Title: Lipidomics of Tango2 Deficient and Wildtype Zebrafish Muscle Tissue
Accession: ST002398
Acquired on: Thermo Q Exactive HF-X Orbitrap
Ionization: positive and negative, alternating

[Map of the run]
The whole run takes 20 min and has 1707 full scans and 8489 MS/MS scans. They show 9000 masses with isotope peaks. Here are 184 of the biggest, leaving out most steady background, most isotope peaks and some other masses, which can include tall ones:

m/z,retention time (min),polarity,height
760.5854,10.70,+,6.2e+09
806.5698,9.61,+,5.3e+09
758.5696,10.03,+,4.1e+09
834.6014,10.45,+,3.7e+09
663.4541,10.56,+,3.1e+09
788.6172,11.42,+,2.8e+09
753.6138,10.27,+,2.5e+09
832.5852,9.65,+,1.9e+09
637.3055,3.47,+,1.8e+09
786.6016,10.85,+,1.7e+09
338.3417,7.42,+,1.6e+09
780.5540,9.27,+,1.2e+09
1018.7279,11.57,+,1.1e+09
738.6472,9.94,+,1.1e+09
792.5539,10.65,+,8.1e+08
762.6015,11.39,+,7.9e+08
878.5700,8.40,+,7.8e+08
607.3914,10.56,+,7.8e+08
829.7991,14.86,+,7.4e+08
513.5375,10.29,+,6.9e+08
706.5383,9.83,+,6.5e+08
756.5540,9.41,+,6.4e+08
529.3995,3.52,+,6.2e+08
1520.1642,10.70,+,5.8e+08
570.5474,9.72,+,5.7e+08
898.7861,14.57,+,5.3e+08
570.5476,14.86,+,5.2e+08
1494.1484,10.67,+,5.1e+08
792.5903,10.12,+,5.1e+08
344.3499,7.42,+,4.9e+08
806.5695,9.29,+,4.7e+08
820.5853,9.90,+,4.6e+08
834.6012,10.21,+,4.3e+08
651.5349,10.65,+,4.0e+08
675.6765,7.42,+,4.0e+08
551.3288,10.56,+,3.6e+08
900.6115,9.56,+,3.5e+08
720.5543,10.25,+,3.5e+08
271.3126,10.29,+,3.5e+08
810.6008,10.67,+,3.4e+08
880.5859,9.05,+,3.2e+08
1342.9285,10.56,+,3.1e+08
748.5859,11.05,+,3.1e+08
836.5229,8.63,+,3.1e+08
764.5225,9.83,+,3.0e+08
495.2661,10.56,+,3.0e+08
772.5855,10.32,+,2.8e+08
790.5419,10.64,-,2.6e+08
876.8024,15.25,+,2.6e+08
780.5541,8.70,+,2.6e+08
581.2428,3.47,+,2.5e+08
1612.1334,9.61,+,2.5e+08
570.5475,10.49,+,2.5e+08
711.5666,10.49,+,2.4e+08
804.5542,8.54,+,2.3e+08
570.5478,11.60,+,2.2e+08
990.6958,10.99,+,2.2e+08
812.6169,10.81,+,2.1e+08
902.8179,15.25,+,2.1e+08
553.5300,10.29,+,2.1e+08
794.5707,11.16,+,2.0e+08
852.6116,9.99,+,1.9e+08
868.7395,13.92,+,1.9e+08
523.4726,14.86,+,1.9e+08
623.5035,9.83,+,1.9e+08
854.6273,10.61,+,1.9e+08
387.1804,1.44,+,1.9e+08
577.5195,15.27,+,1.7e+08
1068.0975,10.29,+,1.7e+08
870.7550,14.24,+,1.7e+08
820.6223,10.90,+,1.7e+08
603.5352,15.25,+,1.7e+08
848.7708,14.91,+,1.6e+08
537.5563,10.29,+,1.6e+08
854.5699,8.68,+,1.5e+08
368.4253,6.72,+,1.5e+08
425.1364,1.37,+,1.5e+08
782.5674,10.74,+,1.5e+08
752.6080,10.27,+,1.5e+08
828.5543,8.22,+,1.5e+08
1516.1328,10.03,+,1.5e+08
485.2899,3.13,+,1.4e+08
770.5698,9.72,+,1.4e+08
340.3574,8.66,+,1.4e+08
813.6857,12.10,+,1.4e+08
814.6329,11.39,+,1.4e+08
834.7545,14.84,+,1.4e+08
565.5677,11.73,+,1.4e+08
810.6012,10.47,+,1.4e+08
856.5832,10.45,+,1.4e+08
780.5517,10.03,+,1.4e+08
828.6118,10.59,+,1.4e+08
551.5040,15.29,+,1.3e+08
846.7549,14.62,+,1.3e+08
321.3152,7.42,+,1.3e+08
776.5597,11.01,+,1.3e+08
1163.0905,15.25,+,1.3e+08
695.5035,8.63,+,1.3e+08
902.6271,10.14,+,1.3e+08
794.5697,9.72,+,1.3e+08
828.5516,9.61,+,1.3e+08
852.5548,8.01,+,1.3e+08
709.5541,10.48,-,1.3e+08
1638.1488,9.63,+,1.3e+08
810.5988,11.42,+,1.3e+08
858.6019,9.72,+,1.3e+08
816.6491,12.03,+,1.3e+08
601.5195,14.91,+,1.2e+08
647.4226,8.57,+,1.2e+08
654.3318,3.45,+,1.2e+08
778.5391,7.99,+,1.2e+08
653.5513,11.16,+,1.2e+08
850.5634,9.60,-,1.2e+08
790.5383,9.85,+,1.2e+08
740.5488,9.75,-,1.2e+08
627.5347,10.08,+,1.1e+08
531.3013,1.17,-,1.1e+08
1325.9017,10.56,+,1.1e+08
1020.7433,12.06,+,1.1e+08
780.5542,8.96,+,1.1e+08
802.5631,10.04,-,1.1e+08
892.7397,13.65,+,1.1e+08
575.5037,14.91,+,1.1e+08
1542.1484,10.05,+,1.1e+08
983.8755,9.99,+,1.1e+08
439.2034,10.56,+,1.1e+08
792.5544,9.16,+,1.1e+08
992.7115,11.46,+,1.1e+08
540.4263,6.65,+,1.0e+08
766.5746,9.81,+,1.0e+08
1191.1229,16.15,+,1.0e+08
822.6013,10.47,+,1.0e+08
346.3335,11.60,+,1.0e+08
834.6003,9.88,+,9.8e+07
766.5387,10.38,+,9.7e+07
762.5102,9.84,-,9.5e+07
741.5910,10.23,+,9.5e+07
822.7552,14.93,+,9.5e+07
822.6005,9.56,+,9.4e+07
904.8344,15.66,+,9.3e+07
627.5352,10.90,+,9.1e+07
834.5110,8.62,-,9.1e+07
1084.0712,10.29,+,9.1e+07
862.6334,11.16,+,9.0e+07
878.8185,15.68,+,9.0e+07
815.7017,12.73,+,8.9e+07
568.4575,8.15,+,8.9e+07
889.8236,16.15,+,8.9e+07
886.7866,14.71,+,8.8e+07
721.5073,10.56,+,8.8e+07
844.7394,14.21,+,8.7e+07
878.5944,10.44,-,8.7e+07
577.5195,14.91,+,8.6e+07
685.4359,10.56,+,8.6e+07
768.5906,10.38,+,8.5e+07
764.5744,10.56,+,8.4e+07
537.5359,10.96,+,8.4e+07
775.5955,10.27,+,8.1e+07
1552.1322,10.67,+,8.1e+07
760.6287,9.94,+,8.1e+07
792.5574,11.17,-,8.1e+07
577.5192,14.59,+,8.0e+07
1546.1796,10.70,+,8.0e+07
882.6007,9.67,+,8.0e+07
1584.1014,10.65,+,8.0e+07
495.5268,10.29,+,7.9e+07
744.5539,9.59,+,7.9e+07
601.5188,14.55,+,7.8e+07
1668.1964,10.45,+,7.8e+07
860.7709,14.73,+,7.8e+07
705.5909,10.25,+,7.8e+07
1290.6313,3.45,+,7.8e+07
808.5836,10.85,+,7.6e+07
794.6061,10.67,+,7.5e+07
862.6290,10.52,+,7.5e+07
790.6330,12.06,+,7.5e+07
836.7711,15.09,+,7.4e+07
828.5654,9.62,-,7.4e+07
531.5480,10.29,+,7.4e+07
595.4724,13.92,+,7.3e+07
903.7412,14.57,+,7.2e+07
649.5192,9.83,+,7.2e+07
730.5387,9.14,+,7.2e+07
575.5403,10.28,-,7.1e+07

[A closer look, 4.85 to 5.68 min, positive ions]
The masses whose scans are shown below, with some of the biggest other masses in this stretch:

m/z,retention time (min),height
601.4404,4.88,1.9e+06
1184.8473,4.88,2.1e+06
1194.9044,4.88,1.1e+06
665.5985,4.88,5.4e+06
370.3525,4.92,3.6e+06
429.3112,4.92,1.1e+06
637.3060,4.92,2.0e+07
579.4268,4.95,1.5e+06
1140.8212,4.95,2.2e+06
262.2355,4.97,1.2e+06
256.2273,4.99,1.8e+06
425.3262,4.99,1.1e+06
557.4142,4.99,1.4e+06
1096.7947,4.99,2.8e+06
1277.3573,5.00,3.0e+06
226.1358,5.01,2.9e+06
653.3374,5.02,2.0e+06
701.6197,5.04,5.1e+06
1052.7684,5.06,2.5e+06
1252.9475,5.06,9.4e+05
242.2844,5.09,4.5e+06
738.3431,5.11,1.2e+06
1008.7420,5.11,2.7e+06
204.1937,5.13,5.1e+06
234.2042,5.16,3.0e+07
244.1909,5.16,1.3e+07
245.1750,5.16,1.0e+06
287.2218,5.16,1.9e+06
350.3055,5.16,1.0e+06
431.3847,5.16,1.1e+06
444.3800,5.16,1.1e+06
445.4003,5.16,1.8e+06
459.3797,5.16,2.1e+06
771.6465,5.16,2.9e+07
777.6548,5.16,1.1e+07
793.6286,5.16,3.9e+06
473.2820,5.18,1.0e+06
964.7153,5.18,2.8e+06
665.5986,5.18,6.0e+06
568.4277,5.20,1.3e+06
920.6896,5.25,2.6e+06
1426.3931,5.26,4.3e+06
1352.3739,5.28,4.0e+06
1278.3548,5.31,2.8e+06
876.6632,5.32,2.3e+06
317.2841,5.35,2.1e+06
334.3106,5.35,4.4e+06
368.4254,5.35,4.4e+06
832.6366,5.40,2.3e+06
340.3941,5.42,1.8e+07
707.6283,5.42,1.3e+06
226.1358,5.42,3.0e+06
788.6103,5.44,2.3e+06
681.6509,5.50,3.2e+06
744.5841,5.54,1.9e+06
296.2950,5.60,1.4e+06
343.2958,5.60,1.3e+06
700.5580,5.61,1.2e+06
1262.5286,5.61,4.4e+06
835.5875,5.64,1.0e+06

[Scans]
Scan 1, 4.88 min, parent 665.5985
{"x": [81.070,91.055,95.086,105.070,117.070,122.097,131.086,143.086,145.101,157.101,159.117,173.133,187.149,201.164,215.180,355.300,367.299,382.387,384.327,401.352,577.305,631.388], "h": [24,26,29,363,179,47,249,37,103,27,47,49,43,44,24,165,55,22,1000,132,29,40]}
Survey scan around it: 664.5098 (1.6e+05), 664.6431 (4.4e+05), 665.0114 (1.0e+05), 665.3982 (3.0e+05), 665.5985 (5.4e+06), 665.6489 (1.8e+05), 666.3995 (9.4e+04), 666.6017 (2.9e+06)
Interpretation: Ion formula probably C44H77N2O2+. Confidence 0.53.
Assigned peaks: 105.070: C8H9+; 117.070: C9H9+; 122.097: C8H12N+; 131.086: C10H11+; 145.101: C11H13+; 159.117: C12H15+; 173.133: C13H17+; 187.149: C14H19+; 201.164: C15H21+; 355.300: C25H39O+; 384.327: C26H42NO+
Possible structures for C44H76N2O2 [M+H]+ (probability): CCCCCCCCC=CCCCCCCCC(=O)NCc1cccc(CNC(=O)CCCCCCCC=CCCCCCCCC)c1 10%; CCCCCCCCC=CCCCCCCCC(=O)NCc1ccc(CNC(=O)CCCCCCCC=CCCCCCCCC)cc1 5%; other 85%

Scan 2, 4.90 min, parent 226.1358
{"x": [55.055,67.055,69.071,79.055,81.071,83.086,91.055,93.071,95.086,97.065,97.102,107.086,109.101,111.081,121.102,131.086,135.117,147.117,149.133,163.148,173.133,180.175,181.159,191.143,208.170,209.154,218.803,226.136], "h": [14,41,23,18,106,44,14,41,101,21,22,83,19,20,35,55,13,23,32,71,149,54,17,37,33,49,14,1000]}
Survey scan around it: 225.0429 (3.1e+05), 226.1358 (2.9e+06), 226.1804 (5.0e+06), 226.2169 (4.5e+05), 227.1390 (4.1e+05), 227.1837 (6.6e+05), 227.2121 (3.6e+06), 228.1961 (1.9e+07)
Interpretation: Low-mass fragments fit 173.133 C13H17+, 163.148 C12H19+, 149.133 C11H17+, 147.117 C11H15+, 135.117 C10H15+, 131.086 C10H11+, 121.102 C9H13+, 109.101 C8H13+, 107.086 C8H11+, 97.102 C7H13+, 95.086 C7H11+, 93.071 C7H9+, 91.055 C7H7+, 83.086 C6H11+, 81.071 C6H9+, 79.055 C6H7+, 69.071 C5H9+, 67.055 C5H7+, 55.055 C4H7+. Candidate ion formulas, none certain: C13H21ClN+, score 0.36. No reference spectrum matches. The spectrum may be mixed.

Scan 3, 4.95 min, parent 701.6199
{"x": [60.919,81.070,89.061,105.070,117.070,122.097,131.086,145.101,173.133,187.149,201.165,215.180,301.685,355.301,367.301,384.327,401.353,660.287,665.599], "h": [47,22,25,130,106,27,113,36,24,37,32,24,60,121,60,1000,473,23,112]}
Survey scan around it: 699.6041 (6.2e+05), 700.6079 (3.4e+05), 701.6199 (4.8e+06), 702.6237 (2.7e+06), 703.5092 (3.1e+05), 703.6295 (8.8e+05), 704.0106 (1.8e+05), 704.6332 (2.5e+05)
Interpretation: Ion formula probably C44H81N2O4+. Confidence 0.67.
Assigned peaks: 105.070: C8H9+; 117.070: C9H9+; 131.086: C10H11+; 355.301: C25H39O+; 367.301: C26H39O+; 384.327: C26H42NO+; 401.353: C26H45N2O+; 665.599: C44H77N2O2+ loss of 2 H2O
Possible structures for C44H80N2O4 [M+H]+ (probability): CCCCCCC(O)CCCCCCCCCCC(=O)NCc1cccc(CNC(=O)CCCCCCCCCCC(O)CCCCCC)c1 43%; other 57%

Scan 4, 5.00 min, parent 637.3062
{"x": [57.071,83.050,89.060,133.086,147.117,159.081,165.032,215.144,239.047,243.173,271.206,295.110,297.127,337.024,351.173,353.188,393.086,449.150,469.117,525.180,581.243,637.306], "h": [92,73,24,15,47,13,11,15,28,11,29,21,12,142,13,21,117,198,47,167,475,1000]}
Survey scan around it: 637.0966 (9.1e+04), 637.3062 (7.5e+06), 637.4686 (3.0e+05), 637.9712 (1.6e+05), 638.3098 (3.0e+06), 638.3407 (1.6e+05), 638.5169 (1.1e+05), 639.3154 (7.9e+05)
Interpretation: Ion formula probably C33H51O8P2+. Confidence 0.61.
Assigned peaks: 57.071: C4H9+; 83.050: C5H7O+; 147.117: C11H15+; 239.047: C11H12O4P+; 271.206: C19H27O+; 295.110: C15H20O4P+; 337.024: C11H15O8P2+; 449.150: C19H31O8P2+ loss of C14H20; 525.180: C25H35O8P2+ loss of C8H16; 581.243: C29H43O8P2+ loss of C4H8; 637.306: C33H51O8P2+ precursor
Possible structures for C33H50O8P2 [M+H]+ (probability): CC(C)(C)c1ccc(OP2(=O)OCC3(CO2)COP(=O)(Oc2ccc(C(C)(C)C)cc2C(C)(C)C)OC3)c(C(C)(C)C)c1 41%; other 59%

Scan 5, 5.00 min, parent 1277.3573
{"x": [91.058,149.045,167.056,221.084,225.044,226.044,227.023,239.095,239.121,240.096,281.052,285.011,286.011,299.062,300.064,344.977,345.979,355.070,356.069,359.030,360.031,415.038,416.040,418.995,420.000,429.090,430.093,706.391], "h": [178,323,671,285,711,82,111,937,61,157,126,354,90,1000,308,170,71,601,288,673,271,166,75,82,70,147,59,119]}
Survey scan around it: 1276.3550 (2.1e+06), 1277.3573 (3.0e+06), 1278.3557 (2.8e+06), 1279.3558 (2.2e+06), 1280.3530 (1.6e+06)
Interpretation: Low-mass fragments fit 149.045 C5H9O5+. No confident formula. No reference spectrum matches.

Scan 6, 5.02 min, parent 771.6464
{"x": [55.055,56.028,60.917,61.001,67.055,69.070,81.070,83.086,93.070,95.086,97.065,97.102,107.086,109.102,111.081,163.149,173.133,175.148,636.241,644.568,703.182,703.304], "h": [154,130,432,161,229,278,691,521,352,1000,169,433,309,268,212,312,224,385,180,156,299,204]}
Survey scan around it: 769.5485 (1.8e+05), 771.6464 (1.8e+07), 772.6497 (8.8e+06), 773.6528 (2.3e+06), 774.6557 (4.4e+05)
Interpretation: Low-mass fragments fit 173.133 C13H17+, 163.149 C12H19+, 111.081 C7H11O+, 109.102 C8H13+, 107.086 C8H11+, 97.102 C7H13+, 95.086 C7H11+, 93.070 C7H9+, 83.086 C6H11+, 81.070 C6H9+, 69.070 C5H9+, 67.055 C5H7+, 55.055 C4H7+. No confident formula. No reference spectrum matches.

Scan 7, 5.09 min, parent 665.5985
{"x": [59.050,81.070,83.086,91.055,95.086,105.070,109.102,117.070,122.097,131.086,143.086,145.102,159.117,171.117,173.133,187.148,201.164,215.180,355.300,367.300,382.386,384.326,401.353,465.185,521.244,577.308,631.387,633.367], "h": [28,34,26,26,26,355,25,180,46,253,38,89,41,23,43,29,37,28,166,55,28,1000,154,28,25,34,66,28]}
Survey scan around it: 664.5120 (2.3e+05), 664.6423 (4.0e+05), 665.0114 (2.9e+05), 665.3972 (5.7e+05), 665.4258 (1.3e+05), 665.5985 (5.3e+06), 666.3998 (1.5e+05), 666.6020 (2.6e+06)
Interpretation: Ion formula probably C44H77N2O2+. Confidence 0.53.
Assigned peaks: 105.070: C8H9+; 117.070: C9H9+; 122.097: C8H12N+; 131.086: C10H11+; 145.102: C11H13+; 159.117: C12H15+; 173.133: C13H17+; 355.300: C25H39O+; 367.300: C26H39O+; 384.326: C26H42NO+; 401.353: C26H45N2O+
Possible structures for C44H76N2O2 [M+H]+ (probability): CCCCCCCCC=CCCCCCCCC(=O)NCc1cccc(CNC(=O)CCCCCCCC=CCCCCCCCC)c1 10%; CCCCCCCCC=CCCCCCCCC(=O)NCc1ccc(CNC(=O)CCCCCCCC=CCCCCCCCC)cc1 5%; other 85%

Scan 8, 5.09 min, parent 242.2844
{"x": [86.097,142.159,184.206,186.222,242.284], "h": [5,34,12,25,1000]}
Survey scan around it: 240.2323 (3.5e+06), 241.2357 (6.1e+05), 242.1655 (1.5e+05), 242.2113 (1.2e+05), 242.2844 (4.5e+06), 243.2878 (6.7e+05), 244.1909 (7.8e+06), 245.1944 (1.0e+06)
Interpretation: [M]+ of C16H36N; best candidate, uncertain: Tetrabutylammonium, CCCC[N+](CCCC)(CCCC)CCCC. Confidence 0.63.
Assigned peaks: 86.097: C5H12N+ loss of C11H24; 142.159: C9H20N+ loss of C7H16; 184.206: C12H26N+ loss of C4H10; 186.222: C12H28N+ loss of C4H8; 242.284: C16H36N+ precursor
Possible structures for C16H36N [M]+ (probability): Tetrabutylammonium, CCCC[N+](CCCC)(CCCC)CCCC 63%; other 37%

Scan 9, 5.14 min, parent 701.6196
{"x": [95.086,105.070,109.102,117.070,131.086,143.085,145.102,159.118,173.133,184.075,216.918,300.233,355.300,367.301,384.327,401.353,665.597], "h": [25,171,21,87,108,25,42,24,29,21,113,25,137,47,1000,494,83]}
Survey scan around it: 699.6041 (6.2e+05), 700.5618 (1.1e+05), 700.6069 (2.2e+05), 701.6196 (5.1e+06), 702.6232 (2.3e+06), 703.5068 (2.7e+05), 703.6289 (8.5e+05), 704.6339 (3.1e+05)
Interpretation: Ion formula probably C44H81N2O4+. Confidence 0.67. Class: Fatty Acyls.
Assigned peaks: 105.070: C8H9+; 117.070: C9H9+; 131.086: C10H11+; 145.102: C11H13+; 355.300: C25H39O+; 367.301: C26H39O+; 384.327: C26H42NO+; 401.353: C26H45N2O+
Possible structures for C44H80N2O4 [M+H]+ (probability): CCCCCCC(O)CCCCCCCCCCC(=O)NCc1cccc(CNC(=O)CCCCCCCCCCC(O)CCCCCC)c1 43%; other 57%

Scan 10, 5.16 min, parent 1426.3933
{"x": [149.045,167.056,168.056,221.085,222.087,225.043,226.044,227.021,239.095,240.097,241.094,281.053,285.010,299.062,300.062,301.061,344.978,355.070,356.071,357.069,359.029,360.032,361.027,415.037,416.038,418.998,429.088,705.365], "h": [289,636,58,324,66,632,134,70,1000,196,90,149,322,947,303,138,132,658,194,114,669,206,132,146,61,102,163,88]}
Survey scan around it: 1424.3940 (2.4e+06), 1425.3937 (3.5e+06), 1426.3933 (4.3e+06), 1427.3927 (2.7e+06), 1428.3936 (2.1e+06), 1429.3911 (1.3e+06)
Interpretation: Low-mass fragments fit 168.056 C10H6N3+, 149.045 C5H9O5+. No confident formula. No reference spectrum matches.

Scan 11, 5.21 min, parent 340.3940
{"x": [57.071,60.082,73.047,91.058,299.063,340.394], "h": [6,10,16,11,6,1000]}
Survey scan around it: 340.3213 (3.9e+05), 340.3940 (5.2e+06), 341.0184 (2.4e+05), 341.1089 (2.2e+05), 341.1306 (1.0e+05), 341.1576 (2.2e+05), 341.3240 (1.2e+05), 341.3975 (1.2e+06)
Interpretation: Ion formula probably C23H50N+.

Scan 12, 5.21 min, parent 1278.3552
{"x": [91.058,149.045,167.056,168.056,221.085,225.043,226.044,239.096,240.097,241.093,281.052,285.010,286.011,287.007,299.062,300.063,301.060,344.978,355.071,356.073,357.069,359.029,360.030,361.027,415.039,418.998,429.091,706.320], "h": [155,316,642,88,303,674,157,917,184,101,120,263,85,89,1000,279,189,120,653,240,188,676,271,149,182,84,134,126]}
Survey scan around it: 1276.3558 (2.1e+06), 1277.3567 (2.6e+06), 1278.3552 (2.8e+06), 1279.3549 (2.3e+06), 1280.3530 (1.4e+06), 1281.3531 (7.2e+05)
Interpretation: Low-mass fragments fit 168.056 C10H6N3+, 149.045 C5H9O5+. No confident formula. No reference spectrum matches.

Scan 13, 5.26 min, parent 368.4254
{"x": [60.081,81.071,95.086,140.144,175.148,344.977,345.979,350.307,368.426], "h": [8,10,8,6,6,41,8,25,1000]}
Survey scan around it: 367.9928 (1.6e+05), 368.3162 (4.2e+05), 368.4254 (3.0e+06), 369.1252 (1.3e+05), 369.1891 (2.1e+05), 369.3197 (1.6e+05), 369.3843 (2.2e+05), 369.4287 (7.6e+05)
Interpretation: Ion formula probably C25H54N+. This scan alone may not settle the call.

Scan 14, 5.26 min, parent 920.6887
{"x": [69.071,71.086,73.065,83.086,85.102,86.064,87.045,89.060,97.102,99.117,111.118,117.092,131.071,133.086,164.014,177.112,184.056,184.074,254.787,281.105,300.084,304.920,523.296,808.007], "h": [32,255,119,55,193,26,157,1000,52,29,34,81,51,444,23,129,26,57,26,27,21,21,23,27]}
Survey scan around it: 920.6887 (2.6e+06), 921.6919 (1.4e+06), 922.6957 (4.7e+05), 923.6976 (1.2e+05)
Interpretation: [M+NH4]+ of C46H94O16; probably CCCCCCCCCCCCCCCCOCCOCCOCCOCCOCCOCCOCCOCCOCCOCCOCCOCCOCCOCCOCCO or a near isomer. Confidence 0.73.
Assigned peaks: 71.086: C5H11+; 73.065: C4H9O+; 83.086: C6H11+; 85.102: C6H13+; 87.045: C4H7O2+; 89.060: C4H9O2+; 97.102: C7H13+; 117.092: C6H13O2+; 131.071: C6H11O3+; 133.086: C6H13O3+

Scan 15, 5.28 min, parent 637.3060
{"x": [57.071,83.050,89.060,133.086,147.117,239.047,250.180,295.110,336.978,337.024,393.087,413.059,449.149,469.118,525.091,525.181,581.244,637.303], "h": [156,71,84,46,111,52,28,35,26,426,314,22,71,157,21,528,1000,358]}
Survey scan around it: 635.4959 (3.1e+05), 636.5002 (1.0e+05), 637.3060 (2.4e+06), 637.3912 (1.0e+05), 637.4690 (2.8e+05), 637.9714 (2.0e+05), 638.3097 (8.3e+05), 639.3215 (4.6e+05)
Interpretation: [M+H]+ of C33H50O8P2; a weak lead is CC(C)(C)c1ccc(OP2(=O)OCC3(CO2)COP(=O)(Oc2ccc(C(C)(C)C)cc2C(C)(C)C)OC3)c(C(C)(C)C)c1 or something close to it. Confidence 0.50.
Assigned peaks: 57.071: C4H9+; 83.050: C5H7O+; 147.117: C11H15+; 239.047: C11H12O4P+; 337.024: C11H15O8P2+; 393.087: C15H23O8P2+; 469.118: C21H27O8P2+ loss of C12H24; 525.181: C25H35O8P2+ loss of C8H16; 581.244: C29H43O8P2+ loss of C4H8; 637.303: C33H51O8P2+ precursor
Possible structures for C33H50O8P2 [M+H]+ (probability): CC(C)(C)c1ccc(OP2(=O)OCC3(CO2)COP(=O)(Oc2ccc(C(C)(C)C)cc2C(C)(C)C)OC3)c(C(C)(C)C)c1 38%; other 62%

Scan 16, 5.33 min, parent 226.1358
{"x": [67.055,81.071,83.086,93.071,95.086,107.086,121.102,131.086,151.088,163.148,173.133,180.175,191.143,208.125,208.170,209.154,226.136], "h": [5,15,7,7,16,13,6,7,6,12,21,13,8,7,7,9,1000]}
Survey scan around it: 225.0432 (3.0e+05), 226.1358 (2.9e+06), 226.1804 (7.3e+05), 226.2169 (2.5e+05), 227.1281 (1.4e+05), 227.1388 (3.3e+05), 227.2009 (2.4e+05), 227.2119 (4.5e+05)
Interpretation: Losses from the precursor: H2O to 208.125. Low-mass fragments fit 173.133 C13H17+, 163.148 C12H19+, 131.086 C10H11+, 121.102 C9H13+, 107.086 C8H11+, 95.086 C7H11+, 93.071 C7H9+, 83.086 C6H11+, 81.071 C6H9+, 67.055 C5H7+. Candidate ion formulas, none certain: C13H21ClN+, score 0.35. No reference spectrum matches.

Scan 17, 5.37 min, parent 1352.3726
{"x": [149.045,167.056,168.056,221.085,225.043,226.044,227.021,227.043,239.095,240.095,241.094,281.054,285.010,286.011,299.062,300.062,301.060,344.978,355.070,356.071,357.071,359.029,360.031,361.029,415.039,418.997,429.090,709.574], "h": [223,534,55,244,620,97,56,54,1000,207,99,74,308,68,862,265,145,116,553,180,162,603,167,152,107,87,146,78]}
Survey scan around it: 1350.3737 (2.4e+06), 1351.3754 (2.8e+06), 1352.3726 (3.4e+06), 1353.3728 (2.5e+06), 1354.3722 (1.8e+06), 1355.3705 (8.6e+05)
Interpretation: Likely siloxane background ion. Confidence 0.95.

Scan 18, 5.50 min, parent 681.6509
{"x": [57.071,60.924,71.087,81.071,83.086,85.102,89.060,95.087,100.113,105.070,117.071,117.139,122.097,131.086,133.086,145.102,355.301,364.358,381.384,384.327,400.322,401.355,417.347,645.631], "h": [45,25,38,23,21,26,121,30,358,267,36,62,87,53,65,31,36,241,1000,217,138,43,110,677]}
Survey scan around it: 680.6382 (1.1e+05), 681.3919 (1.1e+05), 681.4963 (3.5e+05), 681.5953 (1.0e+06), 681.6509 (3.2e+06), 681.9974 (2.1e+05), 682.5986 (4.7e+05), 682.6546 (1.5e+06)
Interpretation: Ion C42H85N2O4+, likely [M+H]+ of C42H84N2O4; structure open. Confidence 0.97. Class: Fatty Acyls.
Assigned peaks: 57.071: C4H9+; 100.113: C6H14N+; 105.070: C8H9+; 117.139: C6H17N2+; 122.097: C8H12N+; 131.086: C10H11+; 364.358: C24H46NO+; 381.384: C24H49N2O+; 645.631: C42H81N2O2+ loss of 2 H2O

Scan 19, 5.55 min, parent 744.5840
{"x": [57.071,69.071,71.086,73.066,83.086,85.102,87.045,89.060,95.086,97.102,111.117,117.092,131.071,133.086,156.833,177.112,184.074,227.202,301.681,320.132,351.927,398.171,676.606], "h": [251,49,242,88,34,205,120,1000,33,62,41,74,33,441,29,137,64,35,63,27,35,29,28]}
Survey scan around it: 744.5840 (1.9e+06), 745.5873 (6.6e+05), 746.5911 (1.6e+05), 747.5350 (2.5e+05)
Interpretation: Ion C38H82NO12+, likely [M+NH4]+ of C38H78O12; structure open. Confidence 0.96.
Assigned peaks: 57.071: C4H9+; 69.071: C5H9+; 71.086: C5H11+; 73.066: C4H9O+; 85.102: C6H13+; 87.045: C4H7O2+; 89.060: C4H9O2+; 97.102: C7H13+; 111.117: C8H15+; 117.092: C6H13O2+; 133.086: C6H13O3+; 177.112: C8H17O4+
Possible structures for C38H78O12 [M+NH4]+ (probability): CCCCCCCCCCCCCCCCOCCOCCOCCOCCOCCOCCOCCOCCOCCOCCOCCO 44%; other 56%

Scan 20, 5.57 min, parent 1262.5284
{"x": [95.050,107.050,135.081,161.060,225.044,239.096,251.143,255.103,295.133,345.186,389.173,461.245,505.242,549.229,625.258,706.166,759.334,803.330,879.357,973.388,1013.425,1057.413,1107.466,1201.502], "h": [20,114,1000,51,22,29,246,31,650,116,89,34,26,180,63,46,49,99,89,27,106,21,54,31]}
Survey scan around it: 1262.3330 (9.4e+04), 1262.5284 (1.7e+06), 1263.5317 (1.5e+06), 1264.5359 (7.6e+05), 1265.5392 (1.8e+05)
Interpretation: Low-mass fragments fit 135.081 C9H11O+, 107.050 C7H7O+. No confident formula. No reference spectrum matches.

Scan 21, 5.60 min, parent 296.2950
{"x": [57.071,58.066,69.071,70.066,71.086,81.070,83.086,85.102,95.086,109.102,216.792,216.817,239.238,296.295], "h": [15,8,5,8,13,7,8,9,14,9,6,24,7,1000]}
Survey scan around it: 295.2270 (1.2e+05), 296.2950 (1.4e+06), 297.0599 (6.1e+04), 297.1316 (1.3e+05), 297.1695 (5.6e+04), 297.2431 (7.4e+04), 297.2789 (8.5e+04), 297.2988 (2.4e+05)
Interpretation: Ion formula C19H38NO+; adduct and structure open. Confidence 0.95.
Assigned peaks: 57.071: C4H9+; 58.066: C3H8N+; 69.071: C5H9+; 70.066: C4H8N+; 71.086: C5H11+; 81.070: C6H9+; 83.086: C6H11+; 85.102: C6H13+; 95.086: C7H11+; 109.102: C8H13+ loss of C11H25NO; 239.238: C16H31O+ loss of C3H7N; 296.295: C19H38NO+ precursor

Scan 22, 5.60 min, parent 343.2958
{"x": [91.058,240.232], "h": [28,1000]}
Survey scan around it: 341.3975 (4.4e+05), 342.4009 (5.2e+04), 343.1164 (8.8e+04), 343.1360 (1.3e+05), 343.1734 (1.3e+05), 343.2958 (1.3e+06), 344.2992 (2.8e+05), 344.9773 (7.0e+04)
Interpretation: Ion formula C19H39N2O3+; adduct and structure open. Confidence 1.00. Class: Carboxylic acids and derivatives.
Assigned peaks: 240.232: C15H30NO+ loss of C4H9NO2

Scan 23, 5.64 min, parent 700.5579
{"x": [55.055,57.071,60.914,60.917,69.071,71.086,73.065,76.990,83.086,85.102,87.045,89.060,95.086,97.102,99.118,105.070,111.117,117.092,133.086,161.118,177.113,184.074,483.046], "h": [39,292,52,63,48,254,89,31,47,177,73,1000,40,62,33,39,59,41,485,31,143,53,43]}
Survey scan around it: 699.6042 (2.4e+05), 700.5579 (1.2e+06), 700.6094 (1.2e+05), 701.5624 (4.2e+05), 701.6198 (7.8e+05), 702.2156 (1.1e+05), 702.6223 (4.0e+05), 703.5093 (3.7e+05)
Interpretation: [M+NH4]+ of C36H74O11; a weak lead is CCCCCCCCCCCCCCCCOCCOCCOCCOCCOCCOCCOCCOCCOCCOCCO or something close to it. Confidence 0.51.
Assigned peaks: 57.071: C4H9+; 69.071: C5H9+; 71.086: C5H11+; 73.065: C4H9O+; 83.086: C6H11+; 85.102: C6H13+; 87.045: C4H7O2+; 89.060: C4H9O2+; 97.102: C7H13+; 111.117: C8H15+; 117.092: C6H13O2+; 133.086: C6H13O3+; 177.113: C8H17O4+

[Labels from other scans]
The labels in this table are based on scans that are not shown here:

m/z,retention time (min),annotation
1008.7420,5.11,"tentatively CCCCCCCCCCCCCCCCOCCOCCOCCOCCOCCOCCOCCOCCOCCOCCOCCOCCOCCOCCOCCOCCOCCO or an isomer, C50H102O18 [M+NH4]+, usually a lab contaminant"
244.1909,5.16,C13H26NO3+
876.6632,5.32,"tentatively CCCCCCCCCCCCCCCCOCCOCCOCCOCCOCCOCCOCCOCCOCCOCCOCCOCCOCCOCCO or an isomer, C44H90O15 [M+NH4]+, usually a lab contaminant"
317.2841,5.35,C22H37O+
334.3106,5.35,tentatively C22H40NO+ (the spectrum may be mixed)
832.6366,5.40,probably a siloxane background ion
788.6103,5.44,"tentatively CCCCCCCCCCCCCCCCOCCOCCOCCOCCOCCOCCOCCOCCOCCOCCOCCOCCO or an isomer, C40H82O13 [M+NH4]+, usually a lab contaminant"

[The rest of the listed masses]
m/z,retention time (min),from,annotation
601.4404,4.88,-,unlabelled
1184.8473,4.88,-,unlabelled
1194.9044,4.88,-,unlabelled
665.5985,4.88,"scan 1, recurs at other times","tentatively C44H77N2O2+ (perhaps background, or a peak's tail)"
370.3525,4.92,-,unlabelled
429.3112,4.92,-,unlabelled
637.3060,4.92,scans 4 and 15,"tentatively CC(C)(C)c1ccc(OP2(=O)OCC3(CO2)COP(=O)(Oc2ccc(C(C)(C)C)cc2C(C)(C)C)OC3)c(C(C)(C)C)c1 or an isomer, C33H50O8P2 [M+H]+, usually a lab contaminant"
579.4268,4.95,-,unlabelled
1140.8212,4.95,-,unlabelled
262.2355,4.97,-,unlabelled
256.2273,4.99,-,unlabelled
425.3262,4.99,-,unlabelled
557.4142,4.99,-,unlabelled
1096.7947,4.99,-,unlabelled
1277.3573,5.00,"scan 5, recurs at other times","unlabelled (perhaps background, or a peak's tail)"
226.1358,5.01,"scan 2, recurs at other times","unlabelled (perhaps background, or a peak's tail)"
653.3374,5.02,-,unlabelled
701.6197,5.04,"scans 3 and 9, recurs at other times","tentatively C44H81N2O4+ (perhaps background, or a peak's tail)"
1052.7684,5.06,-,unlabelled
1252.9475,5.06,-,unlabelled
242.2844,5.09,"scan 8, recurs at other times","tentatively Tetrabutylammonium, C16H36N [M]+, usually a lab contaminant (perhaps background, or a peak's tail)"
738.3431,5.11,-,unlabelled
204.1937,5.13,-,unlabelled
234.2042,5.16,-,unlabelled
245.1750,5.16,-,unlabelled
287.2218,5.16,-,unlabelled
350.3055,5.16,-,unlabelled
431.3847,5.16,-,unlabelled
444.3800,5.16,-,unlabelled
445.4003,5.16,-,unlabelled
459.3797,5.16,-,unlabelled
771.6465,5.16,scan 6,unlabelled
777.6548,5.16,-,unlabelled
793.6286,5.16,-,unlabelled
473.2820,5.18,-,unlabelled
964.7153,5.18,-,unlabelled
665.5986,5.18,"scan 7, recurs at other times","tentatively C44H77N2O2+ (perhaps background, or a peak's tail)"
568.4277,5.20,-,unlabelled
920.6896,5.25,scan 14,"likely CCCCCCCCCCCCCCCCOCCOCCOCCOCCOCCOCCOCCOCCOCCOCCOCCOCCOCCOCCOCCO or an isomer, C46H94O16 [M+NH4]+, usually a lab contaminant"
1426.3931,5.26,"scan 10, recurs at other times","unlabelled (perhaps background, or a peak's tail)"
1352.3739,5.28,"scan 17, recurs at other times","probably a siloxane background ion (perhaps background, or a peak's tail)"
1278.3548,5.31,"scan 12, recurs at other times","unlabelled (perhaps background, or a peak's tail)"
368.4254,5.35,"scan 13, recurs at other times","tentatively C25H54N+ (perhaps background, or a peak's tail)"
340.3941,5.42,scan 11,tentatively C23H50N+
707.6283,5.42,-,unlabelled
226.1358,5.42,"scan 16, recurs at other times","unlabelled (perhaps background, or a peak's tail)"
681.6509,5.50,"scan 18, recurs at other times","probably C42H84N2O4 [M+H]+ (perhaps background, or a peak's tail)"
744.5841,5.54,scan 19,probably C38H78O12 [M+NH4]+
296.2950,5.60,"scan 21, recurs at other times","C19H38NO+ (perhaps background, or a peak's tail)"
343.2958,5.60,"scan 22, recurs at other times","C19H39N2O3+ (perhaps background, or a peak's tail)"
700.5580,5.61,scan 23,"tentatively CCCCCCCCCCCCCCCCOCCOCCOCCOCCOCCOCCOCCOCCOCCOCCO or an isomer, C36H74O11 [M+NH4]+, usually a lab contaminant"
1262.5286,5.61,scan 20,unlabelled
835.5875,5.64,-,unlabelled